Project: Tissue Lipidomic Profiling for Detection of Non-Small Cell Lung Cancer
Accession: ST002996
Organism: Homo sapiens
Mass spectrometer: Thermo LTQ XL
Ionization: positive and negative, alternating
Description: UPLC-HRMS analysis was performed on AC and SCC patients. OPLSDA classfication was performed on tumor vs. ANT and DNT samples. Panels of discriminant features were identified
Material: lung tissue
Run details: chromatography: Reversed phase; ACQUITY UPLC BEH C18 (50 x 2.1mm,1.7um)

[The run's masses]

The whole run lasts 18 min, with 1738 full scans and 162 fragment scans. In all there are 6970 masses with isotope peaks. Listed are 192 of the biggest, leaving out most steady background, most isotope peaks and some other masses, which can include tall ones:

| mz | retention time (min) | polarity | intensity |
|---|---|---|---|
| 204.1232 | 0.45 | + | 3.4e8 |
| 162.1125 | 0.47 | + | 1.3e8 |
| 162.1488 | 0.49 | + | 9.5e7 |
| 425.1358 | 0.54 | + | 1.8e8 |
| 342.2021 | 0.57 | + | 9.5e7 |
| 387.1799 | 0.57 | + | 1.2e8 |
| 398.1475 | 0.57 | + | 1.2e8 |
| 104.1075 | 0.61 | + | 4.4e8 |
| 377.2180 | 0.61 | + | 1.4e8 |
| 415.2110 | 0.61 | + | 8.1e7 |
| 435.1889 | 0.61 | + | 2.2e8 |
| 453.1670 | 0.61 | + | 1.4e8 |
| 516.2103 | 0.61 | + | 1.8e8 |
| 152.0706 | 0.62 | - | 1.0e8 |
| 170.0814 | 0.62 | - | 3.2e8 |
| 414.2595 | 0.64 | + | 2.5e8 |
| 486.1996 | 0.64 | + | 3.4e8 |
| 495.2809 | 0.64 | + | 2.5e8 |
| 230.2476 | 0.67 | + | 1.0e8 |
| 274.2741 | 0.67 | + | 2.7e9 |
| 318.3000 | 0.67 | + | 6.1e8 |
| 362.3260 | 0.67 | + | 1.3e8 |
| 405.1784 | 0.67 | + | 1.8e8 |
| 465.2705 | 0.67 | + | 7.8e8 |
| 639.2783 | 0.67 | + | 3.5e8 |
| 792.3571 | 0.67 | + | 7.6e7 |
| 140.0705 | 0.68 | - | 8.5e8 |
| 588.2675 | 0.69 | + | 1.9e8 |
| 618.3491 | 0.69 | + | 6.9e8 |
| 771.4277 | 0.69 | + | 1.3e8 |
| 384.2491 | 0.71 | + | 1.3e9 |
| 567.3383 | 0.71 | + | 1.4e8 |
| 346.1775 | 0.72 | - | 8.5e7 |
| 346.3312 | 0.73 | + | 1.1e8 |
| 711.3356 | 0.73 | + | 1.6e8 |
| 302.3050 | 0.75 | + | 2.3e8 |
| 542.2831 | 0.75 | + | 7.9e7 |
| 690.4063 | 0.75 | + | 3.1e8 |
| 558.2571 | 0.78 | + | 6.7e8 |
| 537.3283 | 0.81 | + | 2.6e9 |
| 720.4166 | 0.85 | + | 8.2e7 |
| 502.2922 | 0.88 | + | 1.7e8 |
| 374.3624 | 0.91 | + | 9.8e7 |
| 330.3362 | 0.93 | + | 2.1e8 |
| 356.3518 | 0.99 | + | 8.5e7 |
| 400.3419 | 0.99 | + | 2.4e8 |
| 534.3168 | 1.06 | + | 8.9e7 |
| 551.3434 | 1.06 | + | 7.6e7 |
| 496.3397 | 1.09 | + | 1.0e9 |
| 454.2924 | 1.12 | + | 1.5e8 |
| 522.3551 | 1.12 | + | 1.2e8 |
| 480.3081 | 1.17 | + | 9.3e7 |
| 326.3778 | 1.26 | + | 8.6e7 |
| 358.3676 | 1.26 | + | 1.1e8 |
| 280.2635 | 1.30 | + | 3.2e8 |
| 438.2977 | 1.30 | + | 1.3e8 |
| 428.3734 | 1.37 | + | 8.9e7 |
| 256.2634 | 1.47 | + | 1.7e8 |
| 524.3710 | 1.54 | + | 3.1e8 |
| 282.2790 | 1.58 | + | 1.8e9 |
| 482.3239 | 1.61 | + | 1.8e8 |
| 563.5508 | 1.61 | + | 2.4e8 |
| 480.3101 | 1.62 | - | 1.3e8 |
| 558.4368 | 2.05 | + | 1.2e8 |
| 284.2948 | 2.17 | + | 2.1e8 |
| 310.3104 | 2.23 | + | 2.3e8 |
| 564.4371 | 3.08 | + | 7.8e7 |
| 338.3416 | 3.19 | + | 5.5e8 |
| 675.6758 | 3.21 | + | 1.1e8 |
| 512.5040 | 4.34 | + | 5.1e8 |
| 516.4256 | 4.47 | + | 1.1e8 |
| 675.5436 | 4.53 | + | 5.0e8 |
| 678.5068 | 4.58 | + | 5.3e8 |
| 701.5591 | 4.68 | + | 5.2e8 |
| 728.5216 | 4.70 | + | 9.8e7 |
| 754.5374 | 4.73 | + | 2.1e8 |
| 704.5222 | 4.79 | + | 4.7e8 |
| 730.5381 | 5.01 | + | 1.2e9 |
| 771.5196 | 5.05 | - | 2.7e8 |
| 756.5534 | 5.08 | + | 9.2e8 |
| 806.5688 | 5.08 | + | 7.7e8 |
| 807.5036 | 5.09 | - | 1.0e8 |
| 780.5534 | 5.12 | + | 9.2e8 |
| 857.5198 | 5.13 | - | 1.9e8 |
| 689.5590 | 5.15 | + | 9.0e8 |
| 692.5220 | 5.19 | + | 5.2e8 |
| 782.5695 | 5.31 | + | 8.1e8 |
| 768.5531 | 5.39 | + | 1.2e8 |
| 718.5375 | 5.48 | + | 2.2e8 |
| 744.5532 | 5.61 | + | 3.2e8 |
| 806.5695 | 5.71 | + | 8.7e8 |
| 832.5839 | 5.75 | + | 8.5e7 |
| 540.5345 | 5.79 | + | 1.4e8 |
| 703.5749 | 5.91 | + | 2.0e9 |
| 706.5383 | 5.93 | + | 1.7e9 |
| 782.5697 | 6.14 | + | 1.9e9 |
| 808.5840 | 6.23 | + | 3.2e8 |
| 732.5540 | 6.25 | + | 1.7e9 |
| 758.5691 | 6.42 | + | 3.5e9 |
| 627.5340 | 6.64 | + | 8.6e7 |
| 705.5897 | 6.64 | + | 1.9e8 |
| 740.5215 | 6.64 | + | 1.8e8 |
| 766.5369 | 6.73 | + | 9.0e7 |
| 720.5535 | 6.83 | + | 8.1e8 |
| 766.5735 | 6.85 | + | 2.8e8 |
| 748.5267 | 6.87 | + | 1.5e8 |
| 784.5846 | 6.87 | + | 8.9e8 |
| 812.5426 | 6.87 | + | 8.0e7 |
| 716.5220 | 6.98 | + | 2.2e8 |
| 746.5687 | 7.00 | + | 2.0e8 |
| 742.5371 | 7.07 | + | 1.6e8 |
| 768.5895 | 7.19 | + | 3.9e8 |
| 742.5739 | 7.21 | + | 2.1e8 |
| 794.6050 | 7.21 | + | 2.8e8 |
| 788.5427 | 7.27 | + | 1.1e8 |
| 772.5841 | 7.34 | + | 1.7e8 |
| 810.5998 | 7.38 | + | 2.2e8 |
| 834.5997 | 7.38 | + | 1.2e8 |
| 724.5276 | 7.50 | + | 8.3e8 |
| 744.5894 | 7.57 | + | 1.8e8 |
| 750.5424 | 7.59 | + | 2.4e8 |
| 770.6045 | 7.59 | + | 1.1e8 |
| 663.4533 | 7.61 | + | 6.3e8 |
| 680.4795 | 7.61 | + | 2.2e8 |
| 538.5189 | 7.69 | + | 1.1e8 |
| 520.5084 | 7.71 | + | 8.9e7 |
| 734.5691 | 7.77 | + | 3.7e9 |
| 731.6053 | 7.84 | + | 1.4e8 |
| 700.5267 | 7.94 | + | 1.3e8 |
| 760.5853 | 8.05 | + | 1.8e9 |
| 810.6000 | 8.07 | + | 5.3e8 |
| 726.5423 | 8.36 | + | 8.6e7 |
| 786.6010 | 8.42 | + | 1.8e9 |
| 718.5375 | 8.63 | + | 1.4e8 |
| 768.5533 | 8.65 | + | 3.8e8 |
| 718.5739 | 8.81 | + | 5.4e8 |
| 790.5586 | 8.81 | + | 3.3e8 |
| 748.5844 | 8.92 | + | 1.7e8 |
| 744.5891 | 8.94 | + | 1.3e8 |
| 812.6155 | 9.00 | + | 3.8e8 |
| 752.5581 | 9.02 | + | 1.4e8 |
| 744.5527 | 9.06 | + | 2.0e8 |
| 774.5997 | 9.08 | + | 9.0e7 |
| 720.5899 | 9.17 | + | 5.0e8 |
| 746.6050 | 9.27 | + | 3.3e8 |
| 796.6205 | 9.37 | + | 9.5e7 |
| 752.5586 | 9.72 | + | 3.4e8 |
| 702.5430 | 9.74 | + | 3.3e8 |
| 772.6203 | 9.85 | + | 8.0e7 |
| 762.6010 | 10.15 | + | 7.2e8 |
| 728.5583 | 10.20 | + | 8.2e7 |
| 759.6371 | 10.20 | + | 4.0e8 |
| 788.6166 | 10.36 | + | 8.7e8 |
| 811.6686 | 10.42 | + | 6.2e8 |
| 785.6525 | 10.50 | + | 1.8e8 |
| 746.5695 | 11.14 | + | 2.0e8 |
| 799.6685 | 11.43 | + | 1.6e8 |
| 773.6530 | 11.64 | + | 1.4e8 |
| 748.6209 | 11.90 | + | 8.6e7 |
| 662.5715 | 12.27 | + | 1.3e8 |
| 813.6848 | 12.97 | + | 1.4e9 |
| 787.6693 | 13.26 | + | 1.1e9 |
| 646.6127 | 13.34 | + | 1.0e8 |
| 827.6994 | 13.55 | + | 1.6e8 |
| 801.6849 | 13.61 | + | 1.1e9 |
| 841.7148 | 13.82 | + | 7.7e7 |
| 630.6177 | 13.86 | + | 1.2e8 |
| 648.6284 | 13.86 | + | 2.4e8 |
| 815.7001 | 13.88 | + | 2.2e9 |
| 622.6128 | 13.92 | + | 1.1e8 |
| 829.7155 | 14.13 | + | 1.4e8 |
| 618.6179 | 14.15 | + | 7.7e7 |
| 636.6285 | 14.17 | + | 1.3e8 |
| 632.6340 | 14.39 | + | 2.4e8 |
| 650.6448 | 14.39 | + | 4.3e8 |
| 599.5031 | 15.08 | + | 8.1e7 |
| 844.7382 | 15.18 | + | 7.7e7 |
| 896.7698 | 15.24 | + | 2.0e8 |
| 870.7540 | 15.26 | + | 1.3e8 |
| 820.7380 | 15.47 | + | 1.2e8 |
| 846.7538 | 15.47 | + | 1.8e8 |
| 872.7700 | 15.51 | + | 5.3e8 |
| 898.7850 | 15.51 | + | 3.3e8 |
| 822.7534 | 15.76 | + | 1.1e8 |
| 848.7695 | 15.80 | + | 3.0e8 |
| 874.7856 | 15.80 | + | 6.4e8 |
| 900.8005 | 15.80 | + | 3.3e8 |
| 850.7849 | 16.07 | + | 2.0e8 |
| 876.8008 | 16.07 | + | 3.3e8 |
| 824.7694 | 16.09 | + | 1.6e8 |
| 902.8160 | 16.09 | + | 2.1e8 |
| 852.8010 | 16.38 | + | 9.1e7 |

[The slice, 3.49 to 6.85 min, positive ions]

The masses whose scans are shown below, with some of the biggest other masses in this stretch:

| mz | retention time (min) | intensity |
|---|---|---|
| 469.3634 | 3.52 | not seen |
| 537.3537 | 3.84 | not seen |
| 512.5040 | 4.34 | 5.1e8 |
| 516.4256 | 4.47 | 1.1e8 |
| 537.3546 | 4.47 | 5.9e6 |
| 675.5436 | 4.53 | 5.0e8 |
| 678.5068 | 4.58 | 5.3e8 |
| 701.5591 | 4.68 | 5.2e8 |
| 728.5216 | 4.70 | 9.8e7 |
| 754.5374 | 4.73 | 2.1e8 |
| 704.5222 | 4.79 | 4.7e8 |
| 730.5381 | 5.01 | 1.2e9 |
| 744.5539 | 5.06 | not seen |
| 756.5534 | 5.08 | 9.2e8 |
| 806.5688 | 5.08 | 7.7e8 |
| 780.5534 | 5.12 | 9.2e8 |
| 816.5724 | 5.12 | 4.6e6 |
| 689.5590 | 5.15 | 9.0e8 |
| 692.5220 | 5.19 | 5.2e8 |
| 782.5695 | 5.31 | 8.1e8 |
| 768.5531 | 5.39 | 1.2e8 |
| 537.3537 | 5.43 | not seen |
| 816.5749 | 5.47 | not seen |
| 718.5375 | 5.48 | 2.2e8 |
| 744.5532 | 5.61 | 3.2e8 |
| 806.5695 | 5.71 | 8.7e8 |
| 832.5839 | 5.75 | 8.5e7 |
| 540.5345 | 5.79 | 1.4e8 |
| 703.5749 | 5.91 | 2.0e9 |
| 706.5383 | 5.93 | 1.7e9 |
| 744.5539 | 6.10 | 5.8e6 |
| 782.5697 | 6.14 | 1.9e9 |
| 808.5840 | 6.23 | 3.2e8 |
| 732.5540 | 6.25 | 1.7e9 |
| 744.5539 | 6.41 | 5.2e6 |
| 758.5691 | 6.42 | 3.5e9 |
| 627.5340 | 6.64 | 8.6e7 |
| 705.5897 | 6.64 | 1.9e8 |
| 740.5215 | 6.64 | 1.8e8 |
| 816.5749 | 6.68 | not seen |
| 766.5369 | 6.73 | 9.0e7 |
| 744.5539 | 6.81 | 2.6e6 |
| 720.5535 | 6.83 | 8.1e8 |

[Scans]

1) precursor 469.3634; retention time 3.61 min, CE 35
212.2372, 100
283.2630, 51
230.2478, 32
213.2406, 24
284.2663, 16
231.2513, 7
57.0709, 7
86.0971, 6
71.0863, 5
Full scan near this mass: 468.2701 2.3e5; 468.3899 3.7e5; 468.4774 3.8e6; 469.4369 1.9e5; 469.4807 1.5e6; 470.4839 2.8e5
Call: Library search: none. Ranked ion formulas (unconfirmed): C26H49N2O5+, score 0.44.

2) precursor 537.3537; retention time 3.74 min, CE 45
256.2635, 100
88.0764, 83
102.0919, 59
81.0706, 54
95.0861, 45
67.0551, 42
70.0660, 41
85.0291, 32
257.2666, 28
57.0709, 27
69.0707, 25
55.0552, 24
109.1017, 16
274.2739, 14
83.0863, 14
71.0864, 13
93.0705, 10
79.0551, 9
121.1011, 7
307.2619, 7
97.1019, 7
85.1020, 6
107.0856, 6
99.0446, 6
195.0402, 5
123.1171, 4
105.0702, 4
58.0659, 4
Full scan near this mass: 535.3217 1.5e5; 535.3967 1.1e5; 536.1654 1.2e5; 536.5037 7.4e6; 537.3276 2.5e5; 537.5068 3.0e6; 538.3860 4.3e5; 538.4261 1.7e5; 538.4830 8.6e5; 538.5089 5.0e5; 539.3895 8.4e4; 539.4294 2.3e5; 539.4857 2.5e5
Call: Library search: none. Formula: undetermined. Small ions: 121.1011 C9H13+, 109.1017 C8H13+, 102.0919 C5H12NO+, 95.0861 C7H11+, 93.0705 C7H9+.

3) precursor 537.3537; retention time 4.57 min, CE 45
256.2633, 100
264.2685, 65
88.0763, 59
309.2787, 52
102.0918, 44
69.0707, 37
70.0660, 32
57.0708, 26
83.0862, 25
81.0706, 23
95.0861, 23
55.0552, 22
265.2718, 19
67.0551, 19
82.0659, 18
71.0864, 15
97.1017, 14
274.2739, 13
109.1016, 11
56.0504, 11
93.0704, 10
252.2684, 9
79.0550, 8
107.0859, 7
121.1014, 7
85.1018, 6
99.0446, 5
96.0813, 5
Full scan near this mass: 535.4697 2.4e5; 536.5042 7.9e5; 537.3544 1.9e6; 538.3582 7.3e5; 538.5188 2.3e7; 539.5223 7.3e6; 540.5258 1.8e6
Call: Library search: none. Ranked ion formulas (unconfirmed): C29H49N2O7+, score 0.14. Small ions: 109.1016 C8H13+, 102.0918 C5H12NO+, 97.1017 C7H13+, 95.0861 C7H11+, 88.0763 C4H10NO+.

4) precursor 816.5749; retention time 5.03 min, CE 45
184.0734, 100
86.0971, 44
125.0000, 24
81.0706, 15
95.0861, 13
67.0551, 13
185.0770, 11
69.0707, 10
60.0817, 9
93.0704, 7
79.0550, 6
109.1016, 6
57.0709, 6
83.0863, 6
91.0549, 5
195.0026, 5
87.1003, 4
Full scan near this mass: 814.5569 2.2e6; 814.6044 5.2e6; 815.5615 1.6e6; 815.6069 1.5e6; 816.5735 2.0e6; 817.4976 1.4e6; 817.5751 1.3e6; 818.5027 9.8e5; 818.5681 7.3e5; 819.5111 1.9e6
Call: Likely the lipid PC 36:3;O2 (C44H82NO10P, [M+H]+).

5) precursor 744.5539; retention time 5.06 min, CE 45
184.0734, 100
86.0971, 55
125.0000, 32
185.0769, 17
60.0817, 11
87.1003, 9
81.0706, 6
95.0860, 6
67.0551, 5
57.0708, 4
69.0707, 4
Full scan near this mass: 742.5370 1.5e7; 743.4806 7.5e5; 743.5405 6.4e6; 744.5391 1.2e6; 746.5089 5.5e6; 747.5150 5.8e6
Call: Ion formula C41H79NO8P+; adduct and structure open. Class: Glycerophospholipids.

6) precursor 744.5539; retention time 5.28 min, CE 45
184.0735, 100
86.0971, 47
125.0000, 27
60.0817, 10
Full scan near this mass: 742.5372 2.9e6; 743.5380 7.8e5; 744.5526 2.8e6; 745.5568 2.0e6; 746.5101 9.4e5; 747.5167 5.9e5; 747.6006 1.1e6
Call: Ion formula C41H79NO8P+; adduct and structure open. Class: Glycerophospholipids.

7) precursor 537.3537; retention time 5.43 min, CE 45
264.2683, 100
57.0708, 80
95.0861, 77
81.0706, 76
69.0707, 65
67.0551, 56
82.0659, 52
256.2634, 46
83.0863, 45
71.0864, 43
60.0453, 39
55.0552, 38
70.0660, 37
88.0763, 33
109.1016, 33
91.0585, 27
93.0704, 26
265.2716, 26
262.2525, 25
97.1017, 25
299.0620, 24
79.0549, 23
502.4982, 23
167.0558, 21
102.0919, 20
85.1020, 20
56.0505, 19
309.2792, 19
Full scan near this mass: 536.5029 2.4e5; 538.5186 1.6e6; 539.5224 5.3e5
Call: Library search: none. Formula: undetermined. Small ions: 109.1016 C8H13+, 97.1017 C7H13+, 95.0861 C7H11+, 93.0704 C7H9+, 88.0763 C4H10NO+.

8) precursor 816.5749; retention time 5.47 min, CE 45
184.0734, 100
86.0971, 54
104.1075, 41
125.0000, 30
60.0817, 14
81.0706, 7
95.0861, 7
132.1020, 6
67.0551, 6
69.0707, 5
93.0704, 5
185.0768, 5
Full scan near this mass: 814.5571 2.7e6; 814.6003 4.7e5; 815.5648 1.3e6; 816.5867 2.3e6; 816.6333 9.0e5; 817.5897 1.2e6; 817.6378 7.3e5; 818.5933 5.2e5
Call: Best ion formula, uncertain: C44H83NO10P+. Class: Glycerophospholipids.

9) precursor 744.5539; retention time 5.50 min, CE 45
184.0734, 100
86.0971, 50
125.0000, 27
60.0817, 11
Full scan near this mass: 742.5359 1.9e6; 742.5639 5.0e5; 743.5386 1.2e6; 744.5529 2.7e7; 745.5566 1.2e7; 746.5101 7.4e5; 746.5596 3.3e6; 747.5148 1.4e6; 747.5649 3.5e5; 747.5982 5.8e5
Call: Ion formula C41H79NO8P+; adduct and structure open. Class: Glycerophospholipids.

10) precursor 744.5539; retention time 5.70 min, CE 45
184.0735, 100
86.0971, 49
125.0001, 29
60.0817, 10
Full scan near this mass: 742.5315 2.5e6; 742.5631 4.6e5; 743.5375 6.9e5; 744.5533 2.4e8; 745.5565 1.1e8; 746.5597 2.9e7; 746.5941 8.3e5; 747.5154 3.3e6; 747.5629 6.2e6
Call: Ion formula C41H79NO8P+; adduct and structure open. Class: Glycerophospholipids.

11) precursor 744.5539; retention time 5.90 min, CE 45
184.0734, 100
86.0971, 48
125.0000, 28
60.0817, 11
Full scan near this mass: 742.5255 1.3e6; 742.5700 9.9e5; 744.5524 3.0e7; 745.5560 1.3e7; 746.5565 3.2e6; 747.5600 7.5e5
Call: Ion formula C41H79NO8P+; adduct and structure open. Class: Glycerophospholipids.

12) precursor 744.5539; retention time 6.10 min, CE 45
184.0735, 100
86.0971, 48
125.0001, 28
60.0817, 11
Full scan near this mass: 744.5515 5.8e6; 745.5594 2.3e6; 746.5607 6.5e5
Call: Ion formula C41H79NO8P+; adduct and structure open. Class: Glycerophospholipids.

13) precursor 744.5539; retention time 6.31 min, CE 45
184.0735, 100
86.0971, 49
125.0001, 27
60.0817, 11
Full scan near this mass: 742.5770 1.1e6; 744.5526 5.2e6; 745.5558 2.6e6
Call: Ion formula C41H79NO8P+; adduct and structure open. Class: Glycerophospholipids.

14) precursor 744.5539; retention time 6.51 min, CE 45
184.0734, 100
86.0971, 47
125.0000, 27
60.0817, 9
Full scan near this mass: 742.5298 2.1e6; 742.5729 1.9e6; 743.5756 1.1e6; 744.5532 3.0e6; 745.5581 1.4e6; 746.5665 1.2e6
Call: Ion formula C41H79NO8P+; adduct and structure open. Class: Glycerophospholipids.

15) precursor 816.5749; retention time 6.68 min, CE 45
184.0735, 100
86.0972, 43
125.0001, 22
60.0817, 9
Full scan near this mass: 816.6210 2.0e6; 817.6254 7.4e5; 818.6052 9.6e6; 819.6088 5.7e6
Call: Best ion formula, uncertain: C44H83NO10P+. Class: Glycerophospholipids.

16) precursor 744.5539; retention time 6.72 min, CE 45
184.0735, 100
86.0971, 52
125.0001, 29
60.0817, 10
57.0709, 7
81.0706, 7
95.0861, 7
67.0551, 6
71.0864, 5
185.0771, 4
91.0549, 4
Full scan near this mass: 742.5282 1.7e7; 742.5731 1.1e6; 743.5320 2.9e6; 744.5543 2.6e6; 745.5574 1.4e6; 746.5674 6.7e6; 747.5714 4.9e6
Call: Ion formula C41H79NO8P+; adduct and structure open. Class: Glycerophospholipids.

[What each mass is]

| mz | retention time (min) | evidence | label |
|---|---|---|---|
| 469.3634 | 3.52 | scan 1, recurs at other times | no label (perhaps background, or a peak's tail) |
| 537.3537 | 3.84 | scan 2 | no label |
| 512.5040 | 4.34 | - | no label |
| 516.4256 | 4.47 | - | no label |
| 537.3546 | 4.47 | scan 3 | no label |
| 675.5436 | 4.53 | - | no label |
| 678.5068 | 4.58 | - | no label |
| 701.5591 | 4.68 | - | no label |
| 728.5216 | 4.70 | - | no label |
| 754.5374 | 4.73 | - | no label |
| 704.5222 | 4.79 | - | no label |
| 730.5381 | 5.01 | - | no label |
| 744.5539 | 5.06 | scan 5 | C41H79NO8P+ (not in the survey scan, so doubtful) |
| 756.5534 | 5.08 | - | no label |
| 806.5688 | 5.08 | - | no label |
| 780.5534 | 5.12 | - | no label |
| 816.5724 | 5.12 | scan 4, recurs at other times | likely PC 36:3;O2, C44H82NO10P [M+H]+ (perhaps background, or a peak's tail) |
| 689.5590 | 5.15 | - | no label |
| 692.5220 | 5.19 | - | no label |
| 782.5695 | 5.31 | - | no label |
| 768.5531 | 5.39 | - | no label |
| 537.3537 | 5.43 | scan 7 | no label |
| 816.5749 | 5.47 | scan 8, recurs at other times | tentatively C44H83NO10P+ (not in the survey scan, so doubtful) (perhaps background, or a peak's tail) |
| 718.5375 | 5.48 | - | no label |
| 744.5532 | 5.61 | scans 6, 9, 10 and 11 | C41H79NO8P+ |
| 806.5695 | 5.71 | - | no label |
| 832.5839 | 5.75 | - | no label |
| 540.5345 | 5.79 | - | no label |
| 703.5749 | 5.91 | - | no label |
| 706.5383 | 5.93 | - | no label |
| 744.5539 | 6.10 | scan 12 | C41H79NO8P+ |
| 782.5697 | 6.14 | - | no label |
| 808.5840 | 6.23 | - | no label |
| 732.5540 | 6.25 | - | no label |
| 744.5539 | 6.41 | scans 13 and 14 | C41H79NO8P+ |
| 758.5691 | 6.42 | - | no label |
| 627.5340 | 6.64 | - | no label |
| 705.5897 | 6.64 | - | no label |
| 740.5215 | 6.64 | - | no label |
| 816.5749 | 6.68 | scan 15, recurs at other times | tentatively C44H83NO10P+ (not in the survey scan, so doubtful) (perhaps background, or a peak's tail) |
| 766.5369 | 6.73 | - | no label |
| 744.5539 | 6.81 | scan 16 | C41H79NO8P+ |
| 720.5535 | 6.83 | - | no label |